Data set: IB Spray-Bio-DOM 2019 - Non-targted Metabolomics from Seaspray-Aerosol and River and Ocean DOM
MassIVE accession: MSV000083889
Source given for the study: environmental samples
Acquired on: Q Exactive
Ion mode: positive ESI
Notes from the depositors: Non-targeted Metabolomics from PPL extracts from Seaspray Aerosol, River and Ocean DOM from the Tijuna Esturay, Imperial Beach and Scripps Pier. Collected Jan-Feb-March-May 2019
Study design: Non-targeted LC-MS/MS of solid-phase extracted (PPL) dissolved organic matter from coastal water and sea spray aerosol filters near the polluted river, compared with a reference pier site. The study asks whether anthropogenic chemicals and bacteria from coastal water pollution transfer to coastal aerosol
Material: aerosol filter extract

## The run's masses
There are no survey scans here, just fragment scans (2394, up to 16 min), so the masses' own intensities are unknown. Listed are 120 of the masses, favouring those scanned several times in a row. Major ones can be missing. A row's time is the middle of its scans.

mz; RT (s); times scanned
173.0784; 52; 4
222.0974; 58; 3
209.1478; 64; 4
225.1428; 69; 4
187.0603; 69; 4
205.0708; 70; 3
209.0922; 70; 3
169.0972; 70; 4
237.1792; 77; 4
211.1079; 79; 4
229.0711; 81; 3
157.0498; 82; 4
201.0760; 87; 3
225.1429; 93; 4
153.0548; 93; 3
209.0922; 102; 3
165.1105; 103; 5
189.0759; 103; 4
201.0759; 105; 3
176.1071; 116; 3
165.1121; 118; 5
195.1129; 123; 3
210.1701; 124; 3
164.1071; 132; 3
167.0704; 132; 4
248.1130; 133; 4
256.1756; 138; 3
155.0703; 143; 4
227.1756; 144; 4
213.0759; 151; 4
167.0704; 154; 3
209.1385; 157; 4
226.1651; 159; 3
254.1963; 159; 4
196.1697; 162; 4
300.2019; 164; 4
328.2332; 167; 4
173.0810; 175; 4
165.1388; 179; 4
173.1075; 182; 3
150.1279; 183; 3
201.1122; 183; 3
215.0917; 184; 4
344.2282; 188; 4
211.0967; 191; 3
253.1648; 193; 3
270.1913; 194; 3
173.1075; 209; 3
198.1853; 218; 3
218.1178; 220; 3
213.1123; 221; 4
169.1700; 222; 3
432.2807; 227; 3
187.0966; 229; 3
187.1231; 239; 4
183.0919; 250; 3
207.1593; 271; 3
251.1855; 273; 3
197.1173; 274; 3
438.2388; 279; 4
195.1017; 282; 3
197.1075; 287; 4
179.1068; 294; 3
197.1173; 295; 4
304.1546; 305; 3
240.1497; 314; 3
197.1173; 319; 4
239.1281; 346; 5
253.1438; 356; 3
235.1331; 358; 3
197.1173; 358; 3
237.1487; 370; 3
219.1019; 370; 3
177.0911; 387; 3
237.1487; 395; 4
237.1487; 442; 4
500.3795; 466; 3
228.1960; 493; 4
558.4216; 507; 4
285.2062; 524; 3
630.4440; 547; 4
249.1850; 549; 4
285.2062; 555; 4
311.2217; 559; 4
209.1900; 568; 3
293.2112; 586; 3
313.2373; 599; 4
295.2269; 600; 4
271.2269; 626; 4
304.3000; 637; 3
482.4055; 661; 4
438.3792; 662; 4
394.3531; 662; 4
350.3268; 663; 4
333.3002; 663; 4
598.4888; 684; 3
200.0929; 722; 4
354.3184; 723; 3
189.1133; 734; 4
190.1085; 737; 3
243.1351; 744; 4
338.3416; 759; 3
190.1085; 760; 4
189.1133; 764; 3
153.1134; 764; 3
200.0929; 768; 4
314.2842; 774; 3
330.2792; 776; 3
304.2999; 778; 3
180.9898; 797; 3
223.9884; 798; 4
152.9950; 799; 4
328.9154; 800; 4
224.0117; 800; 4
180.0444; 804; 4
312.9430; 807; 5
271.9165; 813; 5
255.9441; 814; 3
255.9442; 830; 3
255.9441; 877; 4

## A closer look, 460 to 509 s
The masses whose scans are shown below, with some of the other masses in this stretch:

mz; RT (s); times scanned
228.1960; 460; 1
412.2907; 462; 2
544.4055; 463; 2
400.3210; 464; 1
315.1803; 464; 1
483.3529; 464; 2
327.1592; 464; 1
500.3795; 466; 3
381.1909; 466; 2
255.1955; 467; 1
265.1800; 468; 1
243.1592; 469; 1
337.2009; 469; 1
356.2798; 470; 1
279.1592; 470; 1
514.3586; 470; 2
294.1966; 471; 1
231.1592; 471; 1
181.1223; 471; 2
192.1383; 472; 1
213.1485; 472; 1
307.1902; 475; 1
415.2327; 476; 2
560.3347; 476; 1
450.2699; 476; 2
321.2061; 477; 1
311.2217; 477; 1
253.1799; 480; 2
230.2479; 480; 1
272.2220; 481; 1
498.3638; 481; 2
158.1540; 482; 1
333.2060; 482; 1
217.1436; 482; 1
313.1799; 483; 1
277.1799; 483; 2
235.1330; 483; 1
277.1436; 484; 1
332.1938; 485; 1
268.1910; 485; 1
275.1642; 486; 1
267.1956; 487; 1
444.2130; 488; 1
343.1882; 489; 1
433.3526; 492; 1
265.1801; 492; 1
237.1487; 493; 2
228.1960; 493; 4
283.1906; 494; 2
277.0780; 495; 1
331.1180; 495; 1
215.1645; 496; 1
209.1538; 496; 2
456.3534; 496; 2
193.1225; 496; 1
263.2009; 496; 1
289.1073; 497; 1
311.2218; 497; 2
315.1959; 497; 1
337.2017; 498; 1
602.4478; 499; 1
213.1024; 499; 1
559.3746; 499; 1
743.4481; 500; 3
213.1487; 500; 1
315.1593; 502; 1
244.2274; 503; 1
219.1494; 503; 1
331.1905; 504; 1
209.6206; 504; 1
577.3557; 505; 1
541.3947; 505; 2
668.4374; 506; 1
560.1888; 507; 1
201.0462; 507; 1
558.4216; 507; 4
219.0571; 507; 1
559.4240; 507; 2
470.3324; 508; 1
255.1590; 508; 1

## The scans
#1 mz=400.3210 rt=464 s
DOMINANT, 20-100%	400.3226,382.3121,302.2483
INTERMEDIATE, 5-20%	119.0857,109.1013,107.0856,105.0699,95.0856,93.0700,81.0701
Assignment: The ion is C26H42NO2+. Confidence 1.00.
Annotated peaks: 81.0701 = C6H9+ | 93.0700 = C7H9+ | 95.0856 = C7H11+ | 105.0699 = C8H9+ | 107.0856 = C8H11+ | 109.1013 = C8H13+ | 119.0857 = C9H11+ | 302.2483 = C20H32NO+ (loss of C6H10O) | 400.3226 = precursor

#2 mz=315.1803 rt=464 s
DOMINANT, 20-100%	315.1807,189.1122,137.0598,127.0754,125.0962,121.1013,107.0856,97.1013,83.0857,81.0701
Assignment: Likely formula C16H26O6 ([M+H]+, ion C16H27O6+). Confidence 0.71.
Annotated peaks: 81.0701 = C6H9+ | 83.0857 = C6H11+ | 97.1013 = C7H13+ | 107.0856 = C8H11+ | 125.0962 = C8H13O+ | 127.0754 = C7H11O2+ | 137.0598 = C8H9O2+ | 189.1122 = C9H17O4+ | 315.1807 = precursor

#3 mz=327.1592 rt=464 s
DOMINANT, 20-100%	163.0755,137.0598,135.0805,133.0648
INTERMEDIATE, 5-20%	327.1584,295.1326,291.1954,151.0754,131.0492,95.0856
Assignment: The ion is C20H23O4+. Confidence 1.00.
Annotated peaks: 95.0856 = C7H11+ | 131.0492 = C9H7O+ | 133.0648 = C9H9O+ | 135.0805 = C9H11O+ | 137.0598 = C8H9O2+ | 151.0754 = C9H11O2+ | 163.0755 = C10H11O2+ | 295.1326 = C19H19O3+ (loss of CH4O) | 327.1584 = precursor

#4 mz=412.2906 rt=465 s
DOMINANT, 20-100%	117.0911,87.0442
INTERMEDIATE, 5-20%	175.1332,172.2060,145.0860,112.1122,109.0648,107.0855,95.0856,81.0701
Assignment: Best ion formula, uncertain: C19H42NO8+. Confidence 0.58.
Annotated peaks: 81.0701 = C6H9+ | 87.0442 = C4H7O2+ | 95.0856 = C7H11+ | 107.0855 = C8H11+ | 109.0648 = C7H9O+ | 112.1122 = C7H14N+ | 117.0911 = C6H13O2+ | 145.0860 = C7H13O3+ | 172.2060 = C11H26N+ | 175.1332 = C9H19O3+

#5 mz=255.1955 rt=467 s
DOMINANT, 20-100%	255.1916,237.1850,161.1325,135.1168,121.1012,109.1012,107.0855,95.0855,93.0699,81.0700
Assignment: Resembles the [M+H-H2O]+ spectrum of FA 18:2;O3 (m/z 311.2217); the precursor differs by -C3H4O. That gives C15H27O3+. The link is tentative.
Annotated peaks: 81.0700 = C6H9+ | 93.0699 = C7H9+ | 95.0855 = C7H11+ | 107.0855 = C8H11+ | 109.1012 = C8H13+ | 135.1168 = C10H15+ | 161.1325 = C12H17+ | 237.1850 = C15H25O2+ (loss of H2O)

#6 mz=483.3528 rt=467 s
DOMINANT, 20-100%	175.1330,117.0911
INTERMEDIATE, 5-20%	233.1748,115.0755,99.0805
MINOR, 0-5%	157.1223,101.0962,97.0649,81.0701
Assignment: [M+H]+ of C24H50O9; probably PPG (8), CC(O)COC(C)COC(C)COC(C)COC(C)COC(C)COC(C)COC(C)CO or a near isomer. Confidence 0.90. Likely class: Organooxygen compounds.
Annotated peaks: 97.0649 = C6H9O+ | 99.0805 = C6H11O+ | 101.0962 = C6H13O+ | 115.0755 = C6H11O2+ | 117.0911 = C6H13O2+ | 175.1330 = C9H19O3+ | 233.1748 = C12H25O4+
Ranked candidates for C24H50O9 [M+H]+: PPG (8), CC(O)COC(C)COC(C)COC(C)COC(C)COC(C)COC(C)COC(C)CO: 0.33 | CC(O)COC(C)COC(C)COC(C)COCC(C)OCC(C)OCC(C)OCC(C)O: 0.06 | not listed: 0.61

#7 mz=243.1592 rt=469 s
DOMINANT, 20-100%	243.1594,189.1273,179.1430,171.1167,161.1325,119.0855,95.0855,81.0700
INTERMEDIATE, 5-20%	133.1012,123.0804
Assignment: Likely formula C13H22O4 ([M+H]+, ion C13H23O4+). Confidence 0.97. Likely class: Fatty Acyls.
Annotated peaks: 81.0700 = C6H9+ | 95.0855 = C7H11+ | 119.0855 = C9H11+ | 161.1325 = C12H17+ | 171.1167 = C13H15+ | 179.1430 = C12H19O+ (loss of CH2O2 + H2O) | 189.1273 = C13H17O+ (loss of 3 H2O) | 243.1594 = precursor

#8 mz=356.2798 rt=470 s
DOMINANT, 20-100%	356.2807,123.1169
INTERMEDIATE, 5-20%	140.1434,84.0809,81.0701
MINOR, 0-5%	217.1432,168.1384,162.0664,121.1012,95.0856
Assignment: Likely formula C20H37NO4 ([M+H]+, ion C20H38NO4+). Confidence 0.95. Likely class: Fatty Acyls.
Annotated peaks: 81.0701 = C6H9+ | 84.0809 = C5H10N+ | 95.0856 = C7H11+ | 123.1169 = C9H15+ | 140.1434 = C9H18N+ | 168.1384 = C10H18NO+ | 217.1432 = C11H21O4+ | 356.2807 = precursor
Ranked candidates for C20H37NO4 [M+H]+: COC(=O)CCCCCCCCC(=O)OC1CC(C)(C)NC(C)(C)C1 (in silico): 0.20 | not listed: 0.80

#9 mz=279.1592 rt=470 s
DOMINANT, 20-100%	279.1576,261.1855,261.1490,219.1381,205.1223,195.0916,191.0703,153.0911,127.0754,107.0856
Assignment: Likely formula C16H22O4 ([M+H]+, ion C16H23O4+). Confidence 0.84.
Annotated peaks: 107.0856 = C8H11+ | 127.0754 = C7H11O2+ | 153.0911 = C9H13O2+ | 191.0703 = C11H11O3+ (loss of C5H12O) | 205.1223 = C13H17O2+ (loss of C3H6O2) | 219.1381 = C14H19O2+ (loss of C2H4O2) | 261.1490 = C16H21O3+ (loss of H2O) | 279.1576 = precursor

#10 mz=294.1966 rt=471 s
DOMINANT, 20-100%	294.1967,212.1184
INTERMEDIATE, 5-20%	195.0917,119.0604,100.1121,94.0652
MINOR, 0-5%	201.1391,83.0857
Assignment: Likely formula C19H23N3 ([M+H]+, ion C19H24N3+). Confidence 0.98. Likely class: Benzene and substituted derivatives.
Annotated peaks: 83.0857 = C6H11+ | 94.0652 = C6H8N+ | 100.1121 = C6H14N+ | 119.0604 = C7H7N2+ | 195.0917 = C13H11N2+ (loss of C6H13N) | 201.1391 = C13H17N2+ (loss of C6H7N) | 212.1184 = C13H14N3+ (loss of C6H10) | 294.1967 = precursor
Ranked candidates for C19H23N3 [M+H]+: 2-cyclohexyl-1,3-diphenylguanidine, c1ccc(NC(=NC2CCCCC2)Nc2ccccc2)cc1: 0.30 | not listed: 0.70

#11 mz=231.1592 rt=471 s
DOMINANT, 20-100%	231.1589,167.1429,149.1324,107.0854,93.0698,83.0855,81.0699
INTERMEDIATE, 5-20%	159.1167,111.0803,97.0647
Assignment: Putatively Dodecanedioic acid (C12H22O4, [M+H]+): O=C(O)CCCCCCCCCCC(=O)O The spectrum does not place double bonds or branches. Belongs to Lipids and lipid-like molecules / Fatty Acyls.
Annotated peaks: 81.0699 = C6H9+ | 83.0855 = C6H11+ | 93.0698 = C7H9+ | 97.0647 = C6H9O+ | 107.0854 = C8H11+ | 111.0803 = C7H11O+ | 149.1324 = C11H17+ | 159.1167 = C12H15+ | 167.1429 = C11H19O+ (loss of CH2O2 + H2O) | 231.1589 = precursor

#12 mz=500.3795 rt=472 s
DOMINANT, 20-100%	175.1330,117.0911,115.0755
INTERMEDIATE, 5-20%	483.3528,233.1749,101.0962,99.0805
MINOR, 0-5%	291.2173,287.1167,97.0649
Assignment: Appears at about the same time as scan 6, and the two masses fit one molecule, C24H50O9, as [M+H]+ there and [M+NH4]+ here. Likely PPG (8), CC(O)COC(C)COC(C)COC(C)COC(C)COC(C)COC(C)COC(C)CO (C24H50O9, [M+NH4]+). Confidence 0.76.
Annotated peaks: 97.0649 = C6H9O+ | 99.0805 = C6H11O+ | 101.0962 = C6H13O+ | 115.0755 = C6H11O2+ | 117.0911 = C6H13O2+ | 175.1330 = C9H19O3+ | 233.1749 = C12H25O4+ | 483.3528 = C24H51O9+ (loss of NH3)
Ranked candidates for C24H50O9 [M+NH4]+: PPG (8), CC(O)COC(C)COC(C)COC(C)COC(C)COC(C)COC(C)COC(C)CO: 0.76 | OCCCOCCCOCCCOCCCOCCCOCCCOCCCOCCCO: 0.05 | CC(O)COC(C)COC(C)COC(C)COCC(C)OCC(C)OCC(C)OCC(C)O: 0.04 | not listed: 0.15

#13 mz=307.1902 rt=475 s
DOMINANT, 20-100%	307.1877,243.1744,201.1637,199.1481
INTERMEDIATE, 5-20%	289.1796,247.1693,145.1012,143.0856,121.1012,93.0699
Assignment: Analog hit: Burrodin | C=C1C(=O)OC2CC(C)C3C(O)CC(=O)C3(C)CC12 | [M+H]+ | delta +42.0470 | +C3H6. Likely C18H26O4, observed as [M+H]+. Treat the relationship as a lead only.
Annotated peaks: 93.0699 = C7H9+ | 143.0856 = C11H11+ | 145.1012 = C11H13+ | 199.1481 = C15H19+ | 201.1637 = C15H21+ | 243.1744 = C17H23O+ (loss of CH2O2 + H2O) | 247.1693 = C16H23O2+ (loss of C2H4O2) | 289.1796 = C18H25O3+ (loss of H2O) | 307.1877 = precursor

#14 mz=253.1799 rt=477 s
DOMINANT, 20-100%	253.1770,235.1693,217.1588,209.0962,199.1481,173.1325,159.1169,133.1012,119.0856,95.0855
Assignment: Precursor loses H2O to 235.1693, 2 H2O to 217.1588, 3 H2O to 199.1481. Low-mass fragments fit 119.0856 C9H11+, 95.0855 C7H11+. No formula scored well. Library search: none.

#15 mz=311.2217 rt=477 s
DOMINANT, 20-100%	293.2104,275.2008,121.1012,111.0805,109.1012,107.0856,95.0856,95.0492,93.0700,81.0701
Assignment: The ion is C18H31O4+. Confidence 1.00.
Annotated peaks: 81.0701 = C6H9+ | 93.0700 = C7H9+ | 95.0492 = C6H7O+ | 95.0856 = C7H11+ | 107.0856 = C8H11+ | 109.1012 = C8H13+ | 111.0805 = C7H11O+ | 275.2008 = C18H27O2+ (loss of 2 H2O) | 293.2104 = C18H29O3+ (loss of H2O)

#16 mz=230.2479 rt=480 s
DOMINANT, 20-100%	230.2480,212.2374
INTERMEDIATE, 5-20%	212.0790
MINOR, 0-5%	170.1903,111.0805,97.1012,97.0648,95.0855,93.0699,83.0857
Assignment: Likely formula C14H31NO ([M+H]+, ion C14H32NO+). Confidence 0.96.
Annotated peaks: 83.0857 = C6H11+ | 95.0855 = C7H11+ | 97.1012 = C7H13+ | 170.1903 = C11H24N+ (loss of C3H8O) | 212.2374 = C14H30N+ (loss of H2O) | 230.2480 = precursor

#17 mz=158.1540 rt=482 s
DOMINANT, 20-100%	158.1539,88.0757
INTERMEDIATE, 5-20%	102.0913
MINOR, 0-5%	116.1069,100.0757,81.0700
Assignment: Likely formula C9H19NO ([M+H]+, ion C9H20NO+). Confidence 1.00.
Annotated peaks: 88.0757 = C4H10NO+ (loss of C5H10) | 100.0757 = C5H10NO+ (loss of C4H10) | 102.0913 = C5H12NO+ (loss of C4H8) | 116.1069 = C6H14NO+ (loss of C3H6) | 158.1539 = precursor

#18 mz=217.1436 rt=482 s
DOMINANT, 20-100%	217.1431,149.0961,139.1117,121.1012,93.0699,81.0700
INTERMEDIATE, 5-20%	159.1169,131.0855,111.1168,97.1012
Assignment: [M+H]+ of C11H20O4. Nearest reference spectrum 10-Methoxy-10-oxodecanoic acid, C(CCCCCCC(=O)O)CC(=O)OC; the fit is partial, so an isomer is as likely. Shorthand FA 10:1;O2 methyl ester. Compound class: Organic acids and derivatives / Hydroxy acids and derivatives.
Annotated peaks: 81.0700 = C6H9+ | 93.0699 = C7H9+ | 97.1012 = C7H13+ | 111.1168 = C8H15+ | 131.0855 = C10H11+ | 139.1117 = C9H15O+ (loss of C2H6O3) | 149.0961 = C10H13O+ | 217.1431 = precursor

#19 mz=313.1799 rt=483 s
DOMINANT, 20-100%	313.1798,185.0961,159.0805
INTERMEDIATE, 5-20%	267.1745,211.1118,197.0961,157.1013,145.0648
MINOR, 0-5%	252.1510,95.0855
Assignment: The ion is C20H25O3+. Confidence 1.00. Likely class: Prenol lipids.
Annotated peaks: 95.0855 = C7H11+ | 145.0648 = C10H9O+ | 157.1013 = C12H13+ | 159.0805 = C11H11O+ | 185.0961 = C13H13O+ | 197.0961 = C14H13O+ | 211.1118 = C15H15O+ | 267.1745 = C19H23O+ (loss of CH2O2) | 313.1798 = precursor

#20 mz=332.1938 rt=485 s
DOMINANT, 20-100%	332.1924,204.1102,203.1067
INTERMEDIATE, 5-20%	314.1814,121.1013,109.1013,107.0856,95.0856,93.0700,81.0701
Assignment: Best ion formula, uncertain: C20H27O4+. The selected precursor is its M+1 isotope peak. Confidence 0.81.

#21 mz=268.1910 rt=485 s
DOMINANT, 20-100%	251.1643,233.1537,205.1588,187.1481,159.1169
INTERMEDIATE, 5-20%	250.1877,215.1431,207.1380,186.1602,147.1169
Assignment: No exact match. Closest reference: parthenolide, C=C1C(=O)OC2C1CCC(C)=CCCC1(C)OC21 ([M+NH4]+ 266.1751), shifted by +2.0157 (+H2). So [M+NH4]+ of C15H22O3. The link is tentative.
Annotated peaks: 147.1169 = C11H15+ | 159.1169 = C12H15+ | 187.1481 = C14H19+ | 205.1588 = C14H21O+ (loss of CH5NO2) | 215.1431 = C15H19O+ (loss of 2 H2O + NH3) | 233.1537 = C15H21O2+ (loss of H2O + NH3) | 251.1643 = C15H23O3+ (loss of NH3)

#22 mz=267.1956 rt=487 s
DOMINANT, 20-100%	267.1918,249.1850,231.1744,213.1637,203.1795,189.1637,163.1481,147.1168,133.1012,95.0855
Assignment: Level 3: related to the [M+H-H2O]+ ion of 12,15-dihydroxy-7-methyl-8-oxabicyclo[11.3.0]hexadeca-2,10-dien-9-one, CC1CCCC=CC2CC(O)CC2C(O)C=CC(=O)O1, with +H4 (+4.0313 Da). Ion formula C16H27O3+. The formula is firmer than the structure.
Annotated peaks: 95.0855 = C7H11+ | 147.1168 = C11H15+ | 163.1481 = C12H19+ | 189.1637 = C14H21+ (loss of C2H6O3) | 203.1795 = C15H23+ (loss of CH2O2 + H2O) | 213.1637 = C16H21+ (loss of 3 H2O) | 231.1744 = C16H23O+ (loss of 2 H2O) | 249.1850 = C16H25O2+ (loss of H2O)

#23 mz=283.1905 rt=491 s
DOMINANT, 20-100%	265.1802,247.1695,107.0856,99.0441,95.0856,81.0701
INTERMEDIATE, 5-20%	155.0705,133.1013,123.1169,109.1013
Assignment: The ion is C16H27O4+. Confidence 0.98.
Annotated peaks: 81.0701 = C6H9+ | 95.0856 = C7H11+ | 99.0441 = C5H7O2+ | 107.0856 = C8H11+ | 109.1013 = C8H13+ | 123.1169 = C9H15+ | 155.0705 = C8H11O3+ | 247.1695 = C16H23O2+ (loss of 2 H2O) | 265.1802 = C16H25O3+ (loss of H2O)

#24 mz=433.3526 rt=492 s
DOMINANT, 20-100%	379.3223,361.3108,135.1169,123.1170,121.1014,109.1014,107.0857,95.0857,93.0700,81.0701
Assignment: Likely formula C24H48O6 ([M+H]+, ion C24H49O6+). Confidence 0.97. Likely class: Fatty Acyls.
Annotated peaks: 81.0701 = C6H9+ | 93.0700 = C7H9+ | 95.0857 = C7H11+ | 107.0857 = C8H11+ | 109.1014 = C8H13+ | 123.1170 = C9H15+ | 135.1169 = C10H15+ | 361.3108 = C24H41O2+

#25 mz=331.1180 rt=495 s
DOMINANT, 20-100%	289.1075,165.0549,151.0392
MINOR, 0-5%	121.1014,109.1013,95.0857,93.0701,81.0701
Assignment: Likely formula C18H18O6 ([M+H]+, ion C18H19O6+). Confidence 0.96.
Annotated peaks: 81.0701 = C6H9+ | 95.0857 = C7H11+ | 151.0392 = C8H7O3+ | 165.0549 = C9H9O3+ | 289.1075 = C16H17O5+ (loss of C2H2O)

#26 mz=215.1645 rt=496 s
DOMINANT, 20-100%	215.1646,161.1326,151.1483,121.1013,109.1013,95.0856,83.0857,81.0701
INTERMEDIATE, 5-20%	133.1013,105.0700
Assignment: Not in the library, but it fragments like 3-Hydroxydecanoic acid (CCCCCCCC(O)CC(=O)O) offset by +26.0157 = +C2H2. That gives C12H22O3 ([M+H]+). Treat the relationship as a lead only.
Annotated peaks: 81.0701 = C6H9+ | 83.0857 = C6H11+ | 95.0856 = C7H11+ | 105.0700 = C8H9+ | 109.1013 = C8H13+ | 161.1326 = C12H17+ (loss of 3 H2O) | 215.1646 = precursor

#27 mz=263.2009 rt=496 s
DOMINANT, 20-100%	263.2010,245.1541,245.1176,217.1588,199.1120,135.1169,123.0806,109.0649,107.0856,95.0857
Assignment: The ion is C17H27O2+. Confidence 0.99.
Annotated peaks: 95.0857 = C7H11+ | 107.0856 = C8H11+ | 109.0649 = C7H9O+ | 135.1169 = C10H15+ | 217.1588 = C15H21O+ (loss of C2H6O) | 263.2010 = precursor

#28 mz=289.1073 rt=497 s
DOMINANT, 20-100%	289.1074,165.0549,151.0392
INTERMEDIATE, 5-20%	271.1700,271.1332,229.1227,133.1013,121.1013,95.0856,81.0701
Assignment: Likely formula C16H16O5 ([M+H]+, ion C16H17O5+). Confidence 0.94.
Annotated peaks: 81.0701 = C6H9+ | 95.0856 = C7H11+ | 151.0392 = C8H7O3+ | 165.0549 = C9H9O3+ | 289.1074 = precursor

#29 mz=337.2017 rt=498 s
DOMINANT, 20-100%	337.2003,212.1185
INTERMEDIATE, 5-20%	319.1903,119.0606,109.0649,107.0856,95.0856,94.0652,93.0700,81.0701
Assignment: The ion is C19H29O5+. A better scan would help confirm this. Much of the strong signal is not assigned to this ion.

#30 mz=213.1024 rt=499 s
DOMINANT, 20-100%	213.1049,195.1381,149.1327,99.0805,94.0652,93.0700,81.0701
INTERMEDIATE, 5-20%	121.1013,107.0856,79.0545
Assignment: Best structure, with high confidence: 1,3-Diphenylurea, O=C(Nc1ccccc1)Nc1ccccc1 (C13H12N2O, [M+H]+). Confidence 0.95. Likely class: Benzene and substituted derivatives.
Annotated peaks: 79.0545 = C6H7+ (piece *c1ccccc1) | 81.0701 = C6H9+ | 93.0700 = C7H9+ | 94.0652 = C6H8N+ (piece *Nc1ccccc1)
Ranked candidates for C13H12N2O [M+H]+: 1,3-Diphenylurea, O=C(Nc1ccccc1)Nc1ccccc1: 0.95 | not listed: 0.05

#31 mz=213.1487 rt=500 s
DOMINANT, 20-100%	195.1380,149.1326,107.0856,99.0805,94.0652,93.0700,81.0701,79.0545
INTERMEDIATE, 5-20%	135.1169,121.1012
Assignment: The ion is C12H21O3+. Confidence 1.00.
Annotated peaks: 79.0545 = C6H7+ | 81.0701 = C6H9+ | 93.0700 = C7H9+ | 99.0805 = C6H11O+ | 107.0856 = C8H11+ | 135.1169 = C10H15+ (loss of C2H6O3) | 149.1326 = C11H17+ (loss of CH2O2 + H2O) | 195.1380 = C12H19O2+ (loss of H2O)
Ranked candidates for C12H22O4 [M+H-H2O]+: Dodecanedioic acid, O=C(O)CCCCCCCCCCC(=O)O: 0.13 | not listed: 0.87

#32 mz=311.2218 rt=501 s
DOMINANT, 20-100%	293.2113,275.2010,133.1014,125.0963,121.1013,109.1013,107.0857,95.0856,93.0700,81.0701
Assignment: The ion is C18H31O4+. Confidence 1.00.
Annotated peaks: 81.0701 = C6H9+ | 93.0700 = C7H9+ | 95.0856 = C7H11+ | 107.0857 = C8H11+ | 109.1013 = C8H13+ | 125.0963 = C8H13O+ | 275.2010 = C18H27O2+ (loss of 2 H2O) | 293.2113 = C18H29O3+ (loss of H2O)

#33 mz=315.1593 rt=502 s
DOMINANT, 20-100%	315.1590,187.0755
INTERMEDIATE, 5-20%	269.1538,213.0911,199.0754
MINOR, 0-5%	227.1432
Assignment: Tentatively CC(=O)c1ccc2c(c1)C(=O)CC1C(C)(C(=O)O)CCCC21C (C19H22O4, [M+H]+). Confidence 0.59. Likely class: Prenol lipids.
Annotated peaks: 187.0755 = C12H11O2+ | 199.0754 = C13H11O2+ | 213.0911 = C14H13O2+ | 227.1432 = C16H19O+ (loss of C3H4O3) | 269.1538 = C18H21O2+ (loss of CH2O2) | 315.1590 = precursor
Ranked candidates for C19H22O4 [M+H]+: CC(=O)c1ccc2c(c1)C(=O)CC1C(C)(C(=O)O)CCCC21C: 0.59 | not listed: 0.41

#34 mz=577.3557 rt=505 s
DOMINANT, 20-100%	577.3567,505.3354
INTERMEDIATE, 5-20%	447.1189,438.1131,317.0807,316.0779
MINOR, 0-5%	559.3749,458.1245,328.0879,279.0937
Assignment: Likely formula C27H54O11 ([M+Na]+, ion C27H54NaO11+). Another ion of the same compound would help confirm this. Confidence 0.92.
Annotated peaks: 505.3354 = C24H50NaO9+ (loss of C3H4O2) | 577.3567 = precursor

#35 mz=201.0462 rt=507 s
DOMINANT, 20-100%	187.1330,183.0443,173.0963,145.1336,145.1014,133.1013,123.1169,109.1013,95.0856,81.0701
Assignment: No formula scored well. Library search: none.

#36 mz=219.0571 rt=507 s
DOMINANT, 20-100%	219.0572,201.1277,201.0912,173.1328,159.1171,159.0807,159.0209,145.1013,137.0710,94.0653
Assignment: Best ion formula, uncertain: C12H12O2P+. The call may need more than this one scan.

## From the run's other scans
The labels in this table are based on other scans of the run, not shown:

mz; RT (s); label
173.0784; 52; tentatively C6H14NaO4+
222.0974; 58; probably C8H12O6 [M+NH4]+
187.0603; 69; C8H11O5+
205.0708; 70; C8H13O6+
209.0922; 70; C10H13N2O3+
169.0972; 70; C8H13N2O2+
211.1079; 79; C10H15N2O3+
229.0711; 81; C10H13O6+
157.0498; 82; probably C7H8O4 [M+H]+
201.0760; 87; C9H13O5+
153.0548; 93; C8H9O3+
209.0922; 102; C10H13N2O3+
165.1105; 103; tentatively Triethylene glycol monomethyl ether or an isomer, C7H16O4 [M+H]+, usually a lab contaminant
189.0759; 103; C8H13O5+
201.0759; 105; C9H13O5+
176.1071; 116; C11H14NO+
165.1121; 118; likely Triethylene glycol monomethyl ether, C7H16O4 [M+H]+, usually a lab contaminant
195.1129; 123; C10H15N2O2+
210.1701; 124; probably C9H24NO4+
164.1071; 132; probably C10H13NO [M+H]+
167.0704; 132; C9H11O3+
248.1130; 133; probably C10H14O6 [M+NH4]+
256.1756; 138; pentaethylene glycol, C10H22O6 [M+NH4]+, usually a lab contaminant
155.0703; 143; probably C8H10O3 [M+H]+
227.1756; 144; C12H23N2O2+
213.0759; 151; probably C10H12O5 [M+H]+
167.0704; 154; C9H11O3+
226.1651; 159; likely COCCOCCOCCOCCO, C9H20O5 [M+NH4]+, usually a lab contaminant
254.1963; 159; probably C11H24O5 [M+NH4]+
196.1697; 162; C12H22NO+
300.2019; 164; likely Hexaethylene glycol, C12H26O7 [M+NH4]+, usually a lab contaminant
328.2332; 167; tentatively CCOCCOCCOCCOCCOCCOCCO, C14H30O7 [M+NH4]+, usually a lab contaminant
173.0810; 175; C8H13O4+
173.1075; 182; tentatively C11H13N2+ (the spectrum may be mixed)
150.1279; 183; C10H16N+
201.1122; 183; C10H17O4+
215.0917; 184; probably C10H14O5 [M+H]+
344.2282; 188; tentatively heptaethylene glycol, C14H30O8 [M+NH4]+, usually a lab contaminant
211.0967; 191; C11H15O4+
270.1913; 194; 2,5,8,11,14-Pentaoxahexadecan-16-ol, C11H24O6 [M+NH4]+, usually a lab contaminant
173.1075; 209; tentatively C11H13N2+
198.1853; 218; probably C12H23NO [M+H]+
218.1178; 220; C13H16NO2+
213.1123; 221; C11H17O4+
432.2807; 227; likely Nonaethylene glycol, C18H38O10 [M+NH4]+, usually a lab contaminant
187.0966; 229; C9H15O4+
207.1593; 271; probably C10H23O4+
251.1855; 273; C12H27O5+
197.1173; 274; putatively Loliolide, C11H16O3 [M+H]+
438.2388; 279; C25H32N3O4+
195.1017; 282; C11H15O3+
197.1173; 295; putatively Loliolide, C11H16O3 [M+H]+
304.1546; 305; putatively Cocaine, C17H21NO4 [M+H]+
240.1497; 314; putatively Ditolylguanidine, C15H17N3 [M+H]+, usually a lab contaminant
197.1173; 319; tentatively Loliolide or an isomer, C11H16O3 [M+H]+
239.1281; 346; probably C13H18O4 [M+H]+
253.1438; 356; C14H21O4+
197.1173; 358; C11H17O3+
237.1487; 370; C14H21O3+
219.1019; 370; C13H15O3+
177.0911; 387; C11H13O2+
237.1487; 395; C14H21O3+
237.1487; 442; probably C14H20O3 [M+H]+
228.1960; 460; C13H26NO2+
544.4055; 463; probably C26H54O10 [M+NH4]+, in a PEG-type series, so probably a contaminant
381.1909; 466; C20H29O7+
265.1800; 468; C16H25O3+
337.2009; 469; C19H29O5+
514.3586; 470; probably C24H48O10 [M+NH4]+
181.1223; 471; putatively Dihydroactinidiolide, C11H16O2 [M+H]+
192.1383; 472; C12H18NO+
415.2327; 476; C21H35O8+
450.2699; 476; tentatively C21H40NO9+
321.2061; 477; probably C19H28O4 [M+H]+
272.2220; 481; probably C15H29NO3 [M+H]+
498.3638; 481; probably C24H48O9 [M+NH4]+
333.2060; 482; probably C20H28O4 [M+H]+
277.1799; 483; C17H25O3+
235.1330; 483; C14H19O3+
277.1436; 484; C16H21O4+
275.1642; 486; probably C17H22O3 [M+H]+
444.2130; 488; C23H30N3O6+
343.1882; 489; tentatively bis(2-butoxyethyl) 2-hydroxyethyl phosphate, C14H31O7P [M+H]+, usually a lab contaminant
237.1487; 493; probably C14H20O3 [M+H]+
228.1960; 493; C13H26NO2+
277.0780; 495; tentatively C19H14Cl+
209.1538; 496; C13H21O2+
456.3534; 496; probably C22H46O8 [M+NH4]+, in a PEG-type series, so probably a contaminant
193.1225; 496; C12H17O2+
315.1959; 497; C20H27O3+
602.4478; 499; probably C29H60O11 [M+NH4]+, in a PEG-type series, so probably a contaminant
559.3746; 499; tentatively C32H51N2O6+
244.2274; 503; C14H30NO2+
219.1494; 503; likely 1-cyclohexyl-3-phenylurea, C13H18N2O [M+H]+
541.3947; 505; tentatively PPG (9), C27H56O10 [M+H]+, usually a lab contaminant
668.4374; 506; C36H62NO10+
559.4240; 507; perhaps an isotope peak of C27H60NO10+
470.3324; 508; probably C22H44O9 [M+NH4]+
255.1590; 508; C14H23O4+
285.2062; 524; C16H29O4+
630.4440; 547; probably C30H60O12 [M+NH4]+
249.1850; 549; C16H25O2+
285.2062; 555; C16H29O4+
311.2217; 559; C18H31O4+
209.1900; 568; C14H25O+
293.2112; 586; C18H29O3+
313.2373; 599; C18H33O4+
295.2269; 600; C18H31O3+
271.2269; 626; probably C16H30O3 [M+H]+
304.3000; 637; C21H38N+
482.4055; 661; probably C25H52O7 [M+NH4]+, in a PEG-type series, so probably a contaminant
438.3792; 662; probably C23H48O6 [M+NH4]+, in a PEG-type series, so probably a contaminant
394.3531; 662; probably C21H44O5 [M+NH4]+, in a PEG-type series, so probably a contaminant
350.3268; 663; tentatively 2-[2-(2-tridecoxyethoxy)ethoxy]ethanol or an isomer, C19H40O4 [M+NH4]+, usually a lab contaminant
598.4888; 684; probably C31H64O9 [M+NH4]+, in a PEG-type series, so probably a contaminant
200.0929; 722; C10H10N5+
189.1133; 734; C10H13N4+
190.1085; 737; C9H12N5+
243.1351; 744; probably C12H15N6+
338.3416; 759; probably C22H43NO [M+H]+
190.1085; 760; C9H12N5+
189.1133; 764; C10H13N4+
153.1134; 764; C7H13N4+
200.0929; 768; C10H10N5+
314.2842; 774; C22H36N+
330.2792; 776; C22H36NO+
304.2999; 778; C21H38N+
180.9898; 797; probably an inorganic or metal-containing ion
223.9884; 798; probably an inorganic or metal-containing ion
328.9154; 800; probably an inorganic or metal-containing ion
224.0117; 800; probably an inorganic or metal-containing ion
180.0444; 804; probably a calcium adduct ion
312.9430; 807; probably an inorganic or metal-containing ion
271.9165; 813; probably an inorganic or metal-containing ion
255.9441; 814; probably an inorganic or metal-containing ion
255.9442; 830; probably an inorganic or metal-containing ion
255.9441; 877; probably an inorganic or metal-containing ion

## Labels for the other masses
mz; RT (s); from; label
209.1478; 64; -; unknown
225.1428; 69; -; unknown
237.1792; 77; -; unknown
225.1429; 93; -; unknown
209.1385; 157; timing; probably [M+H]+ of the molecule that gives 226.1651 (likely COCCOCCOCCOCCO), usually a lab contaminant
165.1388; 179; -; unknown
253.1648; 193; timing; probably [M+H]+ of the molecule that gives 270.1913 (2,5,8,11,14-Pentaoxahexadecan-16-ol), usually a lab contaminant
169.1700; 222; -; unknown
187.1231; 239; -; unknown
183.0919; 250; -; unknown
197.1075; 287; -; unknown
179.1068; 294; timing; probably [M+H-H2O]+ of the molecule that gives 197.1173 (putatively Loliolide)
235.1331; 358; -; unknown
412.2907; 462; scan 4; tentatively C19H42NO8+
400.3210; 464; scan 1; C26H42NO2+
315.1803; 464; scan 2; probably C16H26O6 [M+H]+
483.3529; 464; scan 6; likely PPG (8) or an isomer, C24H50O9 [M+H]+, usually a lab contaminant
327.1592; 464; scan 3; C20H23O4+
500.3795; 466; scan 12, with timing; probably [M+NH4]+ of the molecule that gives 483.3529 (likely PPG (8) or an isomer), usually a lab contaminant
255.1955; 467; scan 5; C15H27O3+
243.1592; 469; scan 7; probably C13H22O4 [M+H]+
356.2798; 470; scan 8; probably C20H37NO4 [M+H]+
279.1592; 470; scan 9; probably C16H22O4 [M+H]+
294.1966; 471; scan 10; probably C19H23N3 [M+H]+
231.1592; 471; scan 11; putatively Dodecanedioic acid or an isomer, C12H22O4 [M+H]+
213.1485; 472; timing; probably [M+H-H2O]+ of the molecule that gives 231.1592 (putatively Dodecanedioic acid or an isomer)
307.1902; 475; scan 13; probably C18H26O4 [M+H]+
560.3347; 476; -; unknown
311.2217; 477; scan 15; C18H31O4+
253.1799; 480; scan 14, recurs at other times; unknown (perhaps background, or a peak's tail)
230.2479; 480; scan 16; probably C14H31NO [M+H]+
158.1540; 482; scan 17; probably C9H19NO [M+H]+
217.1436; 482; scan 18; tentatively 10-Methoxy-10-oxodecanoic acid or an isomer, C11H20O4 [M+H]+, usually a lab contaminant
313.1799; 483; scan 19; C20H25O3+
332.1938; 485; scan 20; perhaps an isotope peak of C20H27O4+
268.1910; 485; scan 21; probably C15H22O3 [M+NH4]+
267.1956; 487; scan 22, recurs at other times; C16H27O3+ (perhaps background, or a peak's tail)
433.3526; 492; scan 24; probably C24H48O6 [M+H]+
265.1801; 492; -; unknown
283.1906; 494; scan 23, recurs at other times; C16H27O4+ (perhaps background, or a peak's tail)
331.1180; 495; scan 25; probably C18H18O6 [M+H]+
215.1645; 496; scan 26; probably C12H22O3 [M+H]+
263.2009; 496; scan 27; C17H27O2+
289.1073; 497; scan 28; probably C16H16O5 [M+H]+
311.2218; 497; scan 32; C18H31O4+
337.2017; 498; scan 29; probably C19H29O5+ (the spectrum may be mixed)
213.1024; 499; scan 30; 1,3-Diphenylurea, C13H12N2O [M+H]+, usually a lab contaminant
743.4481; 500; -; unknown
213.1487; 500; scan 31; C12H21O3+
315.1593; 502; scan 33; tentatively CC(=O)c1ccc2c(c1)C(=O)CC1C(C)(C(=O)O)CCCC21C, C19H22O4 [M+H]+
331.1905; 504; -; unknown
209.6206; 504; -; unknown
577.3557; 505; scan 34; probably C27H54O11 [M+Na]+
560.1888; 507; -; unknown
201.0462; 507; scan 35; unknown
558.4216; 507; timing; probably [M+NH4]+ of the molecule that gives 541.3947 (tentatively PPG (9)), usually a lab contaminant
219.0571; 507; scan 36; tentatively C12H12O2P+
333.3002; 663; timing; probably [M+H]+ of the molecule that gives 350.3268 (tentatively 2-[2-(2-tridecoxyethoxy)ethoxy]ethanol or an isomer), usually a lab contaminant
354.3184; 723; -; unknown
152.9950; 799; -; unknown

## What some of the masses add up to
- At 159 s, 2 masses probably come from one molecule, likely COCCOCCOCCOCCO (C9H20O5), usually a lab contaminant: 226.1651 [M+NH4]+ and 209.1385 [M+H]+.
- At 194 s, 2 masses probably come from one molecule, 2,5,8,11,14-Pentaoxahexadecan-16-ol (C11H24O6), usually a lab contaminant: 270.1913 [M+NH4]+ and 253.1648 [M+H]+.
- At 295 s, 2 masses probably come from one molecule, putatively Loliolide (C11H16O3): 197.1173 [M+H]+ and 179.1068 [M+H-H2O]+.
- At 464 s, 2 masses probably come from one molecule, likely PPG (8) or an isomer (C24H50O9), usually a lab contaminant: 483.3529 [M+H]+ and 500.3795 [M+NH4]+.
- At 471 s, 2 masses probably come from one molecule, putatively Dodecanedioic acid or an isomer (C12H22O4): 231.1592 [M+H]+ and 213.1485 [M+H-H2O]+.
- At 505 s, 2 masses probably come from one molecule, tentatively PPG (9) (C27H56O10), usually a lab contaminant: 541.3947 [M+H]+ and 558.4216 [M+NH4]+.
- At 663 s, 2 masses probably come from one molecule, tentatively 2-[2-(2-tridecoxyethoxy)ethoxy]ethanol or an isomer (C19H40O4), usually a lab contaminant: 350.3268 [M+NH4]+ and 333.3002 [M+H]+.